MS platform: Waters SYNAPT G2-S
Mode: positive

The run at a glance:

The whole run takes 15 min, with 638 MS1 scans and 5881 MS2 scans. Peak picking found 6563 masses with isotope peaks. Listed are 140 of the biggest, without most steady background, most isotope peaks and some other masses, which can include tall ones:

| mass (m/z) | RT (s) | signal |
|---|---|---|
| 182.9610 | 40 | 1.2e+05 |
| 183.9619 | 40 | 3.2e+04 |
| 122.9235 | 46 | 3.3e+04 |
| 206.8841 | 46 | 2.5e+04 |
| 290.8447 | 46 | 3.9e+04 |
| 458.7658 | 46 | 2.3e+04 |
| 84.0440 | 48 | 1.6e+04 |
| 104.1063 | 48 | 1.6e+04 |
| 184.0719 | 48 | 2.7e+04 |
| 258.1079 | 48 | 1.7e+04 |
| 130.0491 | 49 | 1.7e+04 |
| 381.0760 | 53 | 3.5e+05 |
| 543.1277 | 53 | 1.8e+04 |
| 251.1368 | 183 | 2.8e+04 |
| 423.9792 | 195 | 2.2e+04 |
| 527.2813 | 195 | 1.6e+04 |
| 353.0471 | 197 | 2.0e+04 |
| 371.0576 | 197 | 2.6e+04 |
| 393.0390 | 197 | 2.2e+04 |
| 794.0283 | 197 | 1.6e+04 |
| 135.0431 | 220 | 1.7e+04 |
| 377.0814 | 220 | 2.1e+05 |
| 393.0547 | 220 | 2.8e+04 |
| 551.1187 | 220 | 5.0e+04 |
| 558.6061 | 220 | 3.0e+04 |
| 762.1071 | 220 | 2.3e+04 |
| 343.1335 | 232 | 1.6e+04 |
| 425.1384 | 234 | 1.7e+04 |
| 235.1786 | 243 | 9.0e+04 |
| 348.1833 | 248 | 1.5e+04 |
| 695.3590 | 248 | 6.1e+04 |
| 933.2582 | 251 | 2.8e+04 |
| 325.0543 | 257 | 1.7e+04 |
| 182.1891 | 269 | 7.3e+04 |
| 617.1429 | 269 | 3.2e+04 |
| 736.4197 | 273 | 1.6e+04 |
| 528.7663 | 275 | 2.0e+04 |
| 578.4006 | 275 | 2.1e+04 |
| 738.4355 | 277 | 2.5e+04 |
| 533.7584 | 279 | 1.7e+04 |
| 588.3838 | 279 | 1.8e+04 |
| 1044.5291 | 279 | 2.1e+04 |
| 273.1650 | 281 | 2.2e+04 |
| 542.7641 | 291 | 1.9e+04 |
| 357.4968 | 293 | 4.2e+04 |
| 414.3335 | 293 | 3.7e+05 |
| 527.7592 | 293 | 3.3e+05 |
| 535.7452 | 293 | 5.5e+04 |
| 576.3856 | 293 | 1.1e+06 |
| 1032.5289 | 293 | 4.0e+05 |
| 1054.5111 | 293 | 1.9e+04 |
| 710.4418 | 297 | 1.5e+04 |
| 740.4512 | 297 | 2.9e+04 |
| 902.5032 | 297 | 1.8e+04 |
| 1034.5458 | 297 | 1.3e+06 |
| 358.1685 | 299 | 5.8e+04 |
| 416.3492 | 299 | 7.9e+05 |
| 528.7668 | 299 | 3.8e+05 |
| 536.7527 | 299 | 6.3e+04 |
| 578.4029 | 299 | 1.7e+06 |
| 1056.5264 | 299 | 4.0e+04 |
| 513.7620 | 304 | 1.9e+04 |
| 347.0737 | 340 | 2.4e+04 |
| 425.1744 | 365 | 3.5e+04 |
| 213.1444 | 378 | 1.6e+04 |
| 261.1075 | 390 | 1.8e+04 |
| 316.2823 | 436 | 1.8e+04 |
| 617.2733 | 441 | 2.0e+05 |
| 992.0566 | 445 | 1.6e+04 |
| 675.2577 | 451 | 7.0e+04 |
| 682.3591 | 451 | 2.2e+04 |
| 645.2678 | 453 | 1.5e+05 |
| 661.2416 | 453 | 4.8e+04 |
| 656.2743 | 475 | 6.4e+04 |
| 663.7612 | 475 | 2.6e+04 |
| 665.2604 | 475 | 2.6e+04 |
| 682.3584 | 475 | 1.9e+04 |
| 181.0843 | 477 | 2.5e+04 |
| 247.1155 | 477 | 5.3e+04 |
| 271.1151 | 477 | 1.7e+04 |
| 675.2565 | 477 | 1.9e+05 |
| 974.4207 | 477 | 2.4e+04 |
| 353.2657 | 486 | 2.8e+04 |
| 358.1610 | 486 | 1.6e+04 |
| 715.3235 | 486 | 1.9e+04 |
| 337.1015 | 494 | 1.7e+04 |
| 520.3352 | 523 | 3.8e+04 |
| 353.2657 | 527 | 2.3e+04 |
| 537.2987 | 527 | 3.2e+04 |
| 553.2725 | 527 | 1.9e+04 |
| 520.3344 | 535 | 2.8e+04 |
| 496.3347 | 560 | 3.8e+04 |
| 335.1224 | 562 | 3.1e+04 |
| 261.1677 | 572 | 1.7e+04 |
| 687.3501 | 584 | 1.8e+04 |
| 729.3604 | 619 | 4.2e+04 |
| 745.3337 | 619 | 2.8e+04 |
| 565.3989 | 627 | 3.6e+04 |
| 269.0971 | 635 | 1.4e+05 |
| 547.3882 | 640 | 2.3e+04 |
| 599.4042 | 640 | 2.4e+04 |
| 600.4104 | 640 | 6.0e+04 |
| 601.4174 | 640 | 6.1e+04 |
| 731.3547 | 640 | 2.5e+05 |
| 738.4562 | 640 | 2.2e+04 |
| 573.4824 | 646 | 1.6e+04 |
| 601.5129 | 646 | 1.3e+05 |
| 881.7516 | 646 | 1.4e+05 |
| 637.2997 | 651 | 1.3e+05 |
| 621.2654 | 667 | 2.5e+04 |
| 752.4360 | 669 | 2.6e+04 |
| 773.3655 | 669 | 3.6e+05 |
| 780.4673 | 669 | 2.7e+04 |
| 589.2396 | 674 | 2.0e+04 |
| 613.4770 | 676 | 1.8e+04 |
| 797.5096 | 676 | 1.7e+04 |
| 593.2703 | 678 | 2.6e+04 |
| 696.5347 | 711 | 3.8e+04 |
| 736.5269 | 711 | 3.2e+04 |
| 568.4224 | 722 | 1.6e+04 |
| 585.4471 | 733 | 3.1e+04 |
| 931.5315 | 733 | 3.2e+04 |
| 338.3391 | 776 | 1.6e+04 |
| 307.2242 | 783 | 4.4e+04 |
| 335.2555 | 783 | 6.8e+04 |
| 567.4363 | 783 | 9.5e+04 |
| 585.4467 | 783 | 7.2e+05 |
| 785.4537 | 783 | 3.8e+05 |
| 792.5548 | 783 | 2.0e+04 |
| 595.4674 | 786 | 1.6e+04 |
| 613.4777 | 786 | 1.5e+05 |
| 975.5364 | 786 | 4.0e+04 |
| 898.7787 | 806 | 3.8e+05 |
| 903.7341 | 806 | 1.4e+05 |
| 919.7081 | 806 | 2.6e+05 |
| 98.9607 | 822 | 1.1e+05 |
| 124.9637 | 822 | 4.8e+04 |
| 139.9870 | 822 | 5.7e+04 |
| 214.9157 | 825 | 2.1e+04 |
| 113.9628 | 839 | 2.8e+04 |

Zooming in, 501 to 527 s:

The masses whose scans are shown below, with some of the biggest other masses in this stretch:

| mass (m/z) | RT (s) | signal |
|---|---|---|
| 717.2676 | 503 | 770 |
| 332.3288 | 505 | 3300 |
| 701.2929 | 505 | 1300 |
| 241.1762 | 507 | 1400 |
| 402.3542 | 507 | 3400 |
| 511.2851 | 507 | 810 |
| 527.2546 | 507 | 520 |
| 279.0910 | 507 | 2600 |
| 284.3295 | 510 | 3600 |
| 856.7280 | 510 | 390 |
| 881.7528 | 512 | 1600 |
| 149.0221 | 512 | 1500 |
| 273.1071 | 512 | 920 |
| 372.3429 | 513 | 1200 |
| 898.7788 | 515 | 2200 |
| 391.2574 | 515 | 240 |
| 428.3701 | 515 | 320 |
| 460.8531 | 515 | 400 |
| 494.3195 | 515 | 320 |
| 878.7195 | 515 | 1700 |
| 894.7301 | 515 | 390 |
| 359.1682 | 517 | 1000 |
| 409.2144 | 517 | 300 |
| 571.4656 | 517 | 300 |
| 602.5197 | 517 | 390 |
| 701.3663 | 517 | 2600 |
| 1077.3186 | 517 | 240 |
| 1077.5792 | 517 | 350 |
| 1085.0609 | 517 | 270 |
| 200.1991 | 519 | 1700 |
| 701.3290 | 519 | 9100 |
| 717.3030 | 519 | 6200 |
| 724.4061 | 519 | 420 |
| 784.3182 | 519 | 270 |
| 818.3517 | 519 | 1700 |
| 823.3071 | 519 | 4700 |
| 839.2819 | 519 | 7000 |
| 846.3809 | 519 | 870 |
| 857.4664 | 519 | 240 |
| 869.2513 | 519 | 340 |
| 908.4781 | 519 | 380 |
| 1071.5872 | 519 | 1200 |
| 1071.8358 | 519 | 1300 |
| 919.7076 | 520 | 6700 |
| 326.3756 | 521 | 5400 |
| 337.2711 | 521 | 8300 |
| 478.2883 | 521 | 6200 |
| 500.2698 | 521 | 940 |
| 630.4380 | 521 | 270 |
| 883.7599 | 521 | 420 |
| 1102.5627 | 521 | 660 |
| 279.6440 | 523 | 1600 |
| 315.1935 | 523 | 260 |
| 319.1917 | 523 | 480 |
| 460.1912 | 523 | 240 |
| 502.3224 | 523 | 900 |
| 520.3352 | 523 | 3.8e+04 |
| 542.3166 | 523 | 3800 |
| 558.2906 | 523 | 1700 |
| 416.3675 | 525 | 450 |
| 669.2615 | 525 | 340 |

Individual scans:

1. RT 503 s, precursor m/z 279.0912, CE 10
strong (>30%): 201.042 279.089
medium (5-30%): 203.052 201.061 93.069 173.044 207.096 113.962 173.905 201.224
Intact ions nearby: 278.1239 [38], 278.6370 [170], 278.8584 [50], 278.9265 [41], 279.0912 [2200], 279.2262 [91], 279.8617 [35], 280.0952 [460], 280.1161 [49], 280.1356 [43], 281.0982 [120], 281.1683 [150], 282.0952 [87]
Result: Candidate ion formulas, none certain: C10H20N2O3PS+ 0.09.

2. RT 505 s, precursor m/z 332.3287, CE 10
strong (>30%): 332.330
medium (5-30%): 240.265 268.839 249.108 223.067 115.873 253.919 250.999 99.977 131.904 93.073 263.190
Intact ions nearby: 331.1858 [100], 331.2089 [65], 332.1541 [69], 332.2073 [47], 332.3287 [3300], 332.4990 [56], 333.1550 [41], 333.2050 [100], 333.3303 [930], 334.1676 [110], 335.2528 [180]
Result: Composition C23H42N+; not identified further.

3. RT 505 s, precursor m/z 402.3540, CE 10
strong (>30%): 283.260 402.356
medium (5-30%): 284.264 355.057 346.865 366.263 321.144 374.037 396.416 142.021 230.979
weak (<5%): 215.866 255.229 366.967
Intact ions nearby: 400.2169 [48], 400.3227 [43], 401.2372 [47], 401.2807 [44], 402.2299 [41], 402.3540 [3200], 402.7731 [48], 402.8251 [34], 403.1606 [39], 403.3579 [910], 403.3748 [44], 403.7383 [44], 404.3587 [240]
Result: [M]+ of C23H48NO4; a weak lead is 2-hexadecanoyloxyethyl-bis(2-hydroxyethyl)-methylazanium, CCCCCCCCCCCCCCCC(=O)OCC[N+](C)(CCO)CCO or something close to it. A better scan would help confirm this. Confidence 0.64.
Peak formulas, by exact mass: 283.260 = C18H35O2+; 402.356 = C23H48NO4+ precursor

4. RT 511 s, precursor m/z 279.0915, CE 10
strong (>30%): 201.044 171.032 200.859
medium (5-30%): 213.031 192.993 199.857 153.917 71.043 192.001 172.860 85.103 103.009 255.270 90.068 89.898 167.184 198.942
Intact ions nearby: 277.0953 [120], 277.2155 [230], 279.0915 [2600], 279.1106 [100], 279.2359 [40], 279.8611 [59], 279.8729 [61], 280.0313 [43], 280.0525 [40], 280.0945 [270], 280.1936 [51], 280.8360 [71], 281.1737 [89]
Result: Best ion formula, uncertain: C18H16OP+. Much of the strong signal is not assigned to this ion.

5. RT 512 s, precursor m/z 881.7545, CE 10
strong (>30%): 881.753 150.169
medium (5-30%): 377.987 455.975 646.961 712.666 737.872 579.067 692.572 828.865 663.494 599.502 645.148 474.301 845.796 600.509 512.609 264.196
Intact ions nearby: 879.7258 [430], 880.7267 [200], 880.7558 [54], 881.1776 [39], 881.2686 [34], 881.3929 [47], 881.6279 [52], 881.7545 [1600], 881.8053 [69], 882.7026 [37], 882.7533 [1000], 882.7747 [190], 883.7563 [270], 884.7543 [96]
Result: Best ion formula, uncertain: C57H101O6+. Another ion of the same compound would help confirm this.

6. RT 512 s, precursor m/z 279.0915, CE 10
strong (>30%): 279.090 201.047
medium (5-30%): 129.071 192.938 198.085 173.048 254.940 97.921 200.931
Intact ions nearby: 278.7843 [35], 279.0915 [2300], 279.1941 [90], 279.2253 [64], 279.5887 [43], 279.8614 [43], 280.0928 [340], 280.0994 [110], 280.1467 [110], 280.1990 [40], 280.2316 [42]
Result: Composition C18H16OP+; not identified further. A better scan would help confirm this.

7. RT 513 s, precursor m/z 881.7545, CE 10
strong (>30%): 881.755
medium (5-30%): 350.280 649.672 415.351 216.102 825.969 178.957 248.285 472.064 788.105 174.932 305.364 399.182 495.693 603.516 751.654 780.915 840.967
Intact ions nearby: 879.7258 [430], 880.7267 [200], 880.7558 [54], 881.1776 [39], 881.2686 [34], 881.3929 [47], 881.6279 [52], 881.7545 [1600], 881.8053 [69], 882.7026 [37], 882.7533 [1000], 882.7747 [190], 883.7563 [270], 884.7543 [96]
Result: Best ion formula, uncertain: C57H101O6+. Another ion of the same compound would help confirm this.

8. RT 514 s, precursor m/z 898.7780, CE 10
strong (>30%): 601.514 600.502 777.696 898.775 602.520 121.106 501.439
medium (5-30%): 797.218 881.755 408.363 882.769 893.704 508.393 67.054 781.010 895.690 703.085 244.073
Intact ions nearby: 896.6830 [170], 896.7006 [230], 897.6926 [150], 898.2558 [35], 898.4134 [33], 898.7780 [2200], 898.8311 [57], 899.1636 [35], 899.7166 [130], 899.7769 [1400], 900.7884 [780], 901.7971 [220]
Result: Formula only (level 4): ion C57H104NO6+; adduct uncertain.
Peak formulas, by exact mass: 67.054 = C5H7+; 408.363 = C29H46N+; 601.514 = C39H69O4+; 777.696 = C49H93O6+; 881.755 = C57H101O6+; 882.769 = C57H102O6+•; 898.775 = C57H104NO6+ precursor

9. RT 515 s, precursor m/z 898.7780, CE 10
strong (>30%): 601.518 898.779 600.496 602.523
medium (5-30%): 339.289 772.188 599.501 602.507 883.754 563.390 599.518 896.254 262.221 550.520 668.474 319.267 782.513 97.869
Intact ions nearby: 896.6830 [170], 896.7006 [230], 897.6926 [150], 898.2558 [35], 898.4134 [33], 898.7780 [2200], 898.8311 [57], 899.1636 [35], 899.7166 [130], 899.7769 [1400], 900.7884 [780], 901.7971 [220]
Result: Composition C57H104NO6+; not identified further. Confidence 0.99. Likely class: Glycerolipids.
Peak formulas, by exact mass: 339.289 = C21H39O3+; 550.520 = C35H68NO3+; 599.501 = C39H67O4+; 600.496 = C38H66NO4+; 601.518 = C39H69O4+; 883.754 = C56H101NO6+•; 898.779 = C57H104NO6+ precursor

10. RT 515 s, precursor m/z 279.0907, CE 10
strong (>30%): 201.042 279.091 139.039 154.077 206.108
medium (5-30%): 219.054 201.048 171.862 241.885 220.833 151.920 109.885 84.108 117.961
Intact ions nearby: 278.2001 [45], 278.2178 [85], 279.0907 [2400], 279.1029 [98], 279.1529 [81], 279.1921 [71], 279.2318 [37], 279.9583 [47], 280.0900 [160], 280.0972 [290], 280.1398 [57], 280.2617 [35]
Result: Composition C18H16OP+; not identified further. A better scan would help confirm this. Much of the strong signal is not assigned to this ion.

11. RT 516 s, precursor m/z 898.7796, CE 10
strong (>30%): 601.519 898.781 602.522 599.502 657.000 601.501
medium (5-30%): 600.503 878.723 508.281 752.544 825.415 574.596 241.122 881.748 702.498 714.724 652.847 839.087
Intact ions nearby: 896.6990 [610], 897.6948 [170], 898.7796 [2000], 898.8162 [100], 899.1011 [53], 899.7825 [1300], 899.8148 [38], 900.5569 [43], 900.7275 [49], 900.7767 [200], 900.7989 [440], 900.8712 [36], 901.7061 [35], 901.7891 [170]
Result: Composition C57H104NO6+; not identified further. Confidence 1.00.
Peak formulas, by exact mass: 241.122 = C16H17O2+; 599.502 = C39H67O4+; 601.501 = C38H67NO4+•; 601.519 = C39H69O4+; 602.522 = C39H70O4+•; 898.781 = C57H104NO6+ precursor

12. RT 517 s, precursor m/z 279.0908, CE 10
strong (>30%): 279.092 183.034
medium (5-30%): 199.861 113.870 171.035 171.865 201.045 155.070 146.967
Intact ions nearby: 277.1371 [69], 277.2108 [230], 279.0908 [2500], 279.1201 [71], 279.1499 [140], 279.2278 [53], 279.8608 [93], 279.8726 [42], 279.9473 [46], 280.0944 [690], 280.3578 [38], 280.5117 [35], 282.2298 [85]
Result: Best ion formula, uncertain: C18H16OP+.

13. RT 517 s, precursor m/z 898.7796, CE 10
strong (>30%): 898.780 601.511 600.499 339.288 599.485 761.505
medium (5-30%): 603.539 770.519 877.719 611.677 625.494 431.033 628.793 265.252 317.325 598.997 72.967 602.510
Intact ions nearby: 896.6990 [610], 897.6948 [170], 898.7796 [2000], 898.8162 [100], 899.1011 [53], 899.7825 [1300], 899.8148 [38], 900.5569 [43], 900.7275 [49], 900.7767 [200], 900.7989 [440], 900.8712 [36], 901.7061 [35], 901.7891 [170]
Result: Composition C57H104NO6+; not identified further.

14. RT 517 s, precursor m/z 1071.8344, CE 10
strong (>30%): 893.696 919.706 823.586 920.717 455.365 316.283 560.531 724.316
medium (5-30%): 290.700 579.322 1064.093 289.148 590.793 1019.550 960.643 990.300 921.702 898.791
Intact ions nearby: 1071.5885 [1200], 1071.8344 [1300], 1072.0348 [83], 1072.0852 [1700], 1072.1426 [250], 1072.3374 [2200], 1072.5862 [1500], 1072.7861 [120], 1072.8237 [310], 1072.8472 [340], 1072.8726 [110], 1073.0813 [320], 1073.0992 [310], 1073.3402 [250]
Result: Reads as multiply charged ion. Another ion of the same compound would help confirm this. Confidence 0.90. The spectrum may be mixed.

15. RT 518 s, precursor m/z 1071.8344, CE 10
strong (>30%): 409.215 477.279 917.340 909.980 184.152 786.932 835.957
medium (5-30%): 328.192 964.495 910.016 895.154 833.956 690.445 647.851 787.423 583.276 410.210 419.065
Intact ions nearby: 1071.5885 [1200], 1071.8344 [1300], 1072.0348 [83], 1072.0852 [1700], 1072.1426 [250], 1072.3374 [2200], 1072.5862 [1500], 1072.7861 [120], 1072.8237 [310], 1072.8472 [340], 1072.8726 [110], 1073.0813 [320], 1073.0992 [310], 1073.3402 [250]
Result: Reads as multiply charged ion. Another ion of the same compound would help confirm this. Confidence 0.90. The spectrum may be mixed.

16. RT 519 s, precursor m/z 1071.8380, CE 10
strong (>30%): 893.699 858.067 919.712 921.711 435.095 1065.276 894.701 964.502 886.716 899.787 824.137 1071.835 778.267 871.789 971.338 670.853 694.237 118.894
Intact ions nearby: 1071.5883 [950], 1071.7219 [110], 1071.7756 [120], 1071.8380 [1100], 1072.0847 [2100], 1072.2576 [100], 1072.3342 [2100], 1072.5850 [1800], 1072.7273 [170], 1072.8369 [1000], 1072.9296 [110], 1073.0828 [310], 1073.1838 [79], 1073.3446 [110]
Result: Reads as multiply charged ion. Another ion of the same compound would help confirm this. Confidence 0.90. The spectrum may be mixed.

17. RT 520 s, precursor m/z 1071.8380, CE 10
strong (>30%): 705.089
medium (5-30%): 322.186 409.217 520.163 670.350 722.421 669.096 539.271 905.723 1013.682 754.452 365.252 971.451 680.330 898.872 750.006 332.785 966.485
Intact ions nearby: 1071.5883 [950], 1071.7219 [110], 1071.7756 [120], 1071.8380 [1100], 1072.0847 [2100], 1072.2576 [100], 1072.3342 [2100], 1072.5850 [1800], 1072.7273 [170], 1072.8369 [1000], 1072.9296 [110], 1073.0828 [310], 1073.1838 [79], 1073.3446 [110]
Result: Reads as multiply charged ion. Another ion of the same compound would help confirm this. Confidence 0.90. The spectrum may be mixed.

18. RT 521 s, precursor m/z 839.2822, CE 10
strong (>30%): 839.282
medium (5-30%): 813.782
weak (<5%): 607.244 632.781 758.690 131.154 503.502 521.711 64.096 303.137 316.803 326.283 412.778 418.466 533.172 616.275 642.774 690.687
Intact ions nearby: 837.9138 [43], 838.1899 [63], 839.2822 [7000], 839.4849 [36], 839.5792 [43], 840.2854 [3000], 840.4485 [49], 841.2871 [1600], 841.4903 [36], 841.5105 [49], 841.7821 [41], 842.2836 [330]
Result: Unknown.

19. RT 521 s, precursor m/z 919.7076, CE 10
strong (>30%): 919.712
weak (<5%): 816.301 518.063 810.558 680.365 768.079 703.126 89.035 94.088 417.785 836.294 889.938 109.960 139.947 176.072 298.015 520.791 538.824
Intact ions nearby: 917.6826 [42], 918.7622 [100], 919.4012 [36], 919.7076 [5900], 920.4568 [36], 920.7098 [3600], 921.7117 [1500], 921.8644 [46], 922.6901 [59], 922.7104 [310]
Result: Best ion formula, uncertain: C57H100KO6+. Another ion of the same compound would help confirm this.

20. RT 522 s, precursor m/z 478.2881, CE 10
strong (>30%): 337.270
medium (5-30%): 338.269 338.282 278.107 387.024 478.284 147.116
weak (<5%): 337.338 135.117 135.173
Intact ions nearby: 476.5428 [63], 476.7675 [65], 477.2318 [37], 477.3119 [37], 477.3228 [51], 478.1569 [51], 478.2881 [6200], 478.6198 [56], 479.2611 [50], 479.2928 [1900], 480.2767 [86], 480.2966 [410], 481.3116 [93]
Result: lysophosphatidylethanolamine; LPE 18:2; C23H44NO7P; [M+H]+.
Peak formulas, by exact mass: 135.117 = C10H15+; 147.116 = C11H15+; 337.270 = C21H37O3+; 338.269 = C20H36NO3+; 338.282 = C17H41NO3P+

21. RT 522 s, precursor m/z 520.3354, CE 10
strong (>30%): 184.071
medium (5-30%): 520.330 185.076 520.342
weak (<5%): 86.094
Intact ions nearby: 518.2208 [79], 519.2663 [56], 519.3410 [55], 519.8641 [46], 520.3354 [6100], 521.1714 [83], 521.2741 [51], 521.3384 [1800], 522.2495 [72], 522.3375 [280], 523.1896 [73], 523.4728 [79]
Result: Tentatively the lipid LPC 18:2 (C26H50NO7P, [M+H]+). A better scan would help confirm this. Confidence 0.64.
Peak formulas, by exact mass: 184.071 = C5H15NO4P+; 520.342 = C26H51NO7P+ precursor

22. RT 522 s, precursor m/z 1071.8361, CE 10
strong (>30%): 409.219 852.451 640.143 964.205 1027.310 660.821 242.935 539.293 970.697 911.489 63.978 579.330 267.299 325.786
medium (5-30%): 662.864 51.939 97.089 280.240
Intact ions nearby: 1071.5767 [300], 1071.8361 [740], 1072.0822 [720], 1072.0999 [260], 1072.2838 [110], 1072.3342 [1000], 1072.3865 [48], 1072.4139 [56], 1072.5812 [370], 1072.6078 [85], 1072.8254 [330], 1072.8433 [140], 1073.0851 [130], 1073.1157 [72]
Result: Reads as multiply charged ion. Another ion of the same compound would help confirm this. Confidence 0.90. The spectrum may be mixed.

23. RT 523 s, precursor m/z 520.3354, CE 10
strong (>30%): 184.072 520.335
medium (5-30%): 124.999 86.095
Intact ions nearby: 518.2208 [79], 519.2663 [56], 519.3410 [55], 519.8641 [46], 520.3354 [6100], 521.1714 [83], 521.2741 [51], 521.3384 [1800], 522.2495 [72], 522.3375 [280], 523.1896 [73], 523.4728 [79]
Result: C26H50NO7P, seen as [M+H]+: LPC 18:2.
Peak formulas, by exact mass: 86.095 = C5H12N+; 124.999 = C2H6O4P+; 184.072 = C5H15NO4P+; 520.335 = C26H51NO7P+ precursor

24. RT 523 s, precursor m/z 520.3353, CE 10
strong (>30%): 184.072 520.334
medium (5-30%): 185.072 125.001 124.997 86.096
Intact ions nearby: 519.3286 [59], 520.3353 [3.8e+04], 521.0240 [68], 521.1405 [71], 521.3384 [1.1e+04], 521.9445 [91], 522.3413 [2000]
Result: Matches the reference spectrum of LPC 18:2: C26H50NO7P, ion [M+H]+.
Peak formulas, by exact mass: 86.096 = C5H12N+; 184.072 = C5H15NO4P+; 520.334 = C26H51NO7P+ precursor

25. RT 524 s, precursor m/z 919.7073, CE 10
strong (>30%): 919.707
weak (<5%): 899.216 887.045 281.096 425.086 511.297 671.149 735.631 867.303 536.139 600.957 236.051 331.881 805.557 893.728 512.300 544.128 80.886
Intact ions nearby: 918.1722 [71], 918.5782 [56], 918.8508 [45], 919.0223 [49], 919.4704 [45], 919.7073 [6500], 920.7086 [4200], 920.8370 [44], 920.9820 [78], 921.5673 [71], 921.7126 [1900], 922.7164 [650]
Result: Best ion formula, uncertain: C57H100KO6+. Another ion of the same compound would help confirm this.

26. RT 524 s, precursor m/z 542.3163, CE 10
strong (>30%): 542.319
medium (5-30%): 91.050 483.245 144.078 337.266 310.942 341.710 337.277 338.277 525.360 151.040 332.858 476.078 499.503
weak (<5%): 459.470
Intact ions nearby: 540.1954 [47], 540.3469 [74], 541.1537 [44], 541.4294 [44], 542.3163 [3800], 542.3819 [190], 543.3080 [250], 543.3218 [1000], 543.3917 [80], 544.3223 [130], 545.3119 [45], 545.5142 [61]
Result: Elutes with scan 23, and the two masses fit one molecule, C26H50NO7P, as [M+H]+ there and [M+Na]+ here. The ion is then C26H50NNaO7P+.

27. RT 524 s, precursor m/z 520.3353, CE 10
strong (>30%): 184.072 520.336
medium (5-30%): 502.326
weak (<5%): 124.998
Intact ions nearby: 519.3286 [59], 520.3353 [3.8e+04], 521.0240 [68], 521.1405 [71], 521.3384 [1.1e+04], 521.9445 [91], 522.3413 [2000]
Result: C26H51NO7P+; most likely C26H50NO7P as [M+H]+. No structure assigned. Confidence 0.94. Likely class: Glycerophospholipids.
Peak formulas, by exact mass: 124.998 = C2H6O4P+; 184.072 = C5H15NO4P+; 502.326 = C26H49NO6P+; 520.336 = C26H51NO7P+ precursor

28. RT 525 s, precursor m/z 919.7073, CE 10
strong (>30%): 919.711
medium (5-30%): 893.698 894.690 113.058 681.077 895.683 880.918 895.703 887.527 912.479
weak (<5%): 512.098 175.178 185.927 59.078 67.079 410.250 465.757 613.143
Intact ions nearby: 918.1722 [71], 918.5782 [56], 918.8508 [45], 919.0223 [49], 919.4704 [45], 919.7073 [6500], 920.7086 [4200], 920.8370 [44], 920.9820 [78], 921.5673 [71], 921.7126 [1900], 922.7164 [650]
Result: Best ion formula, uncertain: C57H100KO6+. Another ion of the same compound would help confirm this.

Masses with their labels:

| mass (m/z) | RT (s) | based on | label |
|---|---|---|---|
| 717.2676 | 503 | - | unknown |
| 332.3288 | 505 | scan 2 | probably C23H42N+ |
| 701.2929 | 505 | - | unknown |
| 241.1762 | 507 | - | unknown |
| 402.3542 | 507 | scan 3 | tentatively 2-hexadecanoyloxyethyl-bis(2-hydroxyethyl)-methylazanium or an isomer, C23H48NO4 [M]+, usually a lab contaminant |
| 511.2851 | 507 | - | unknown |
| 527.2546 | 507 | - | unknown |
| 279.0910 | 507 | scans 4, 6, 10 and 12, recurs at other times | tentatively C18H16OP+ (the spectrum may be mixed) (perhaps background, or a peak's tail) |
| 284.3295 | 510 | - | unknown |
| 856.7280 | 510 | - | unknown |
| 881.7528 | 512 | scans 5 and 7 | tentatively C57H101O6+ |
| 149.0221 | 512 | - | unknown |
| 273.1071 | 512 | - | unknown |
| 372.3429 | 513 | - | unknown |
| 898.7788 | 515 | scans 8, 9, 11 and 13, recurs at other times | C57H104NO6+ (perhaps background, or a peak's tail) |
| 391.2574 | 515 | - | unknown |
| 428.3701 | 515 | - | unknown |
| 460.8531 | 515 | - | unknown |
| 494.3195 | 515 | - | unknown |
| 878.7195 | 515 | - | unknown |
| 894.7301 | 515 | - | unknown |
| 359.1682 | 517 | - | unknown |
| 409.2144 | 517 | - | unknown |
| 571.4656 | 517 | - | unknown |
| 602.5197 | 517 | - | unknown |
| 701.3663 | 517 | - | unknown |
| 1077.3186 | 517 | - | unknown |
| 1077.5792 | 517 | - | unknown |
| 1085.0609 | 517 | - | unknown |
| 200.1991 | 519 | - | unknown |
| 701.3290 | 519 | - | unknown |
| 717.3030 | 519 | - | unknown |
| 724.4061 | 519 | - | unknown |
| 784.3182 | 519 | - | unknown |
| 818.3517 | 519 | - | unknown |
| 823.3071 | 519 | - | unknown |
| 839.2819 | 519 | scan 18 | unknown |
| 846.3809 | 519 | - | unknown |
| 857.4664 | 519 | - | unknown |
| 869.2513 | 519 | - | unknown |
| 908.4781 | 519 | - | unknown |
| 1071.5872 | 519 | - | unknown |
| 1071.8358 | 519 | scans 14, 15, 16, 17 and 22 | probably a multiply charged ion |
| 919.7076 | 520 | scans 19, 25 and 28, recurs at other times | tentatively C57H100KO6+ (perhaps background, or a peak's tail) |
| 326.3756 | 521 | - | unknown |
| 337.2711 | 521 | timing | probably an in-source fragment of the molecule that gives 478.2883 (LPE 18:2) |
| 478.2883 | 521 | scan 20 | LPE 18:2, C23H44NO7P [M+H]+ |
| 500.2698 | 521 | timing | probably [M+Na]+ of the molecule that gives 478.2883 (LPE 18:2) |
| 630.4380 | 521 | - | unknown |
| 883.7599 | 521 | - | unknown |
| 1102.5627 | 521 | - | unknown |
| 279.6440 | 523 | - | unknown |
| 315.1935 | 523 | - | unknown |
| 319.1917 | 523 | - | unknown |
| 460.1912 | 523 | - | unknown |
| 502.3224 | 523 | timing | probably [M+H-H2O]+ of the molecule that gives 520.3352 (putatively LPC 18:2) |
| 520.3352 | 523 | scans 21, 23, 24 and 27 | putatively LPC 18:2, C26H50NO7P [M+H]+ |
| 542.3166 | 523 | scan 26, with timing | probably [M+Na]+ of the molecule that gives 520.3352 (putatively LPC 18:2) |
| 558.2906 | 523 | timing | probably [M+K]+ of the molecule that gives 520.3352 (putatively LPC 18:2) |
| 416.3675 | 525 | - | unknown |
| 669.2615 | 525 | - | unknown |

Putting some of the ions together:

- At 521 s, 3 masses probably come from one molecule, LPE 18:2 (C23H44NO7P): 478.2883 [M+H]+, 500.2698 [M+Na]+ and 337.2711 fragment.
- At 523 s, 4 masses probably come from one molecule, putatively LPC 18:2 (C26H50NO7P): 520.3352 [M+H]+, 542.3166 [M+Na]+, 558.2906 [M+K]+ and 502.3224 [M+H-H2O]+.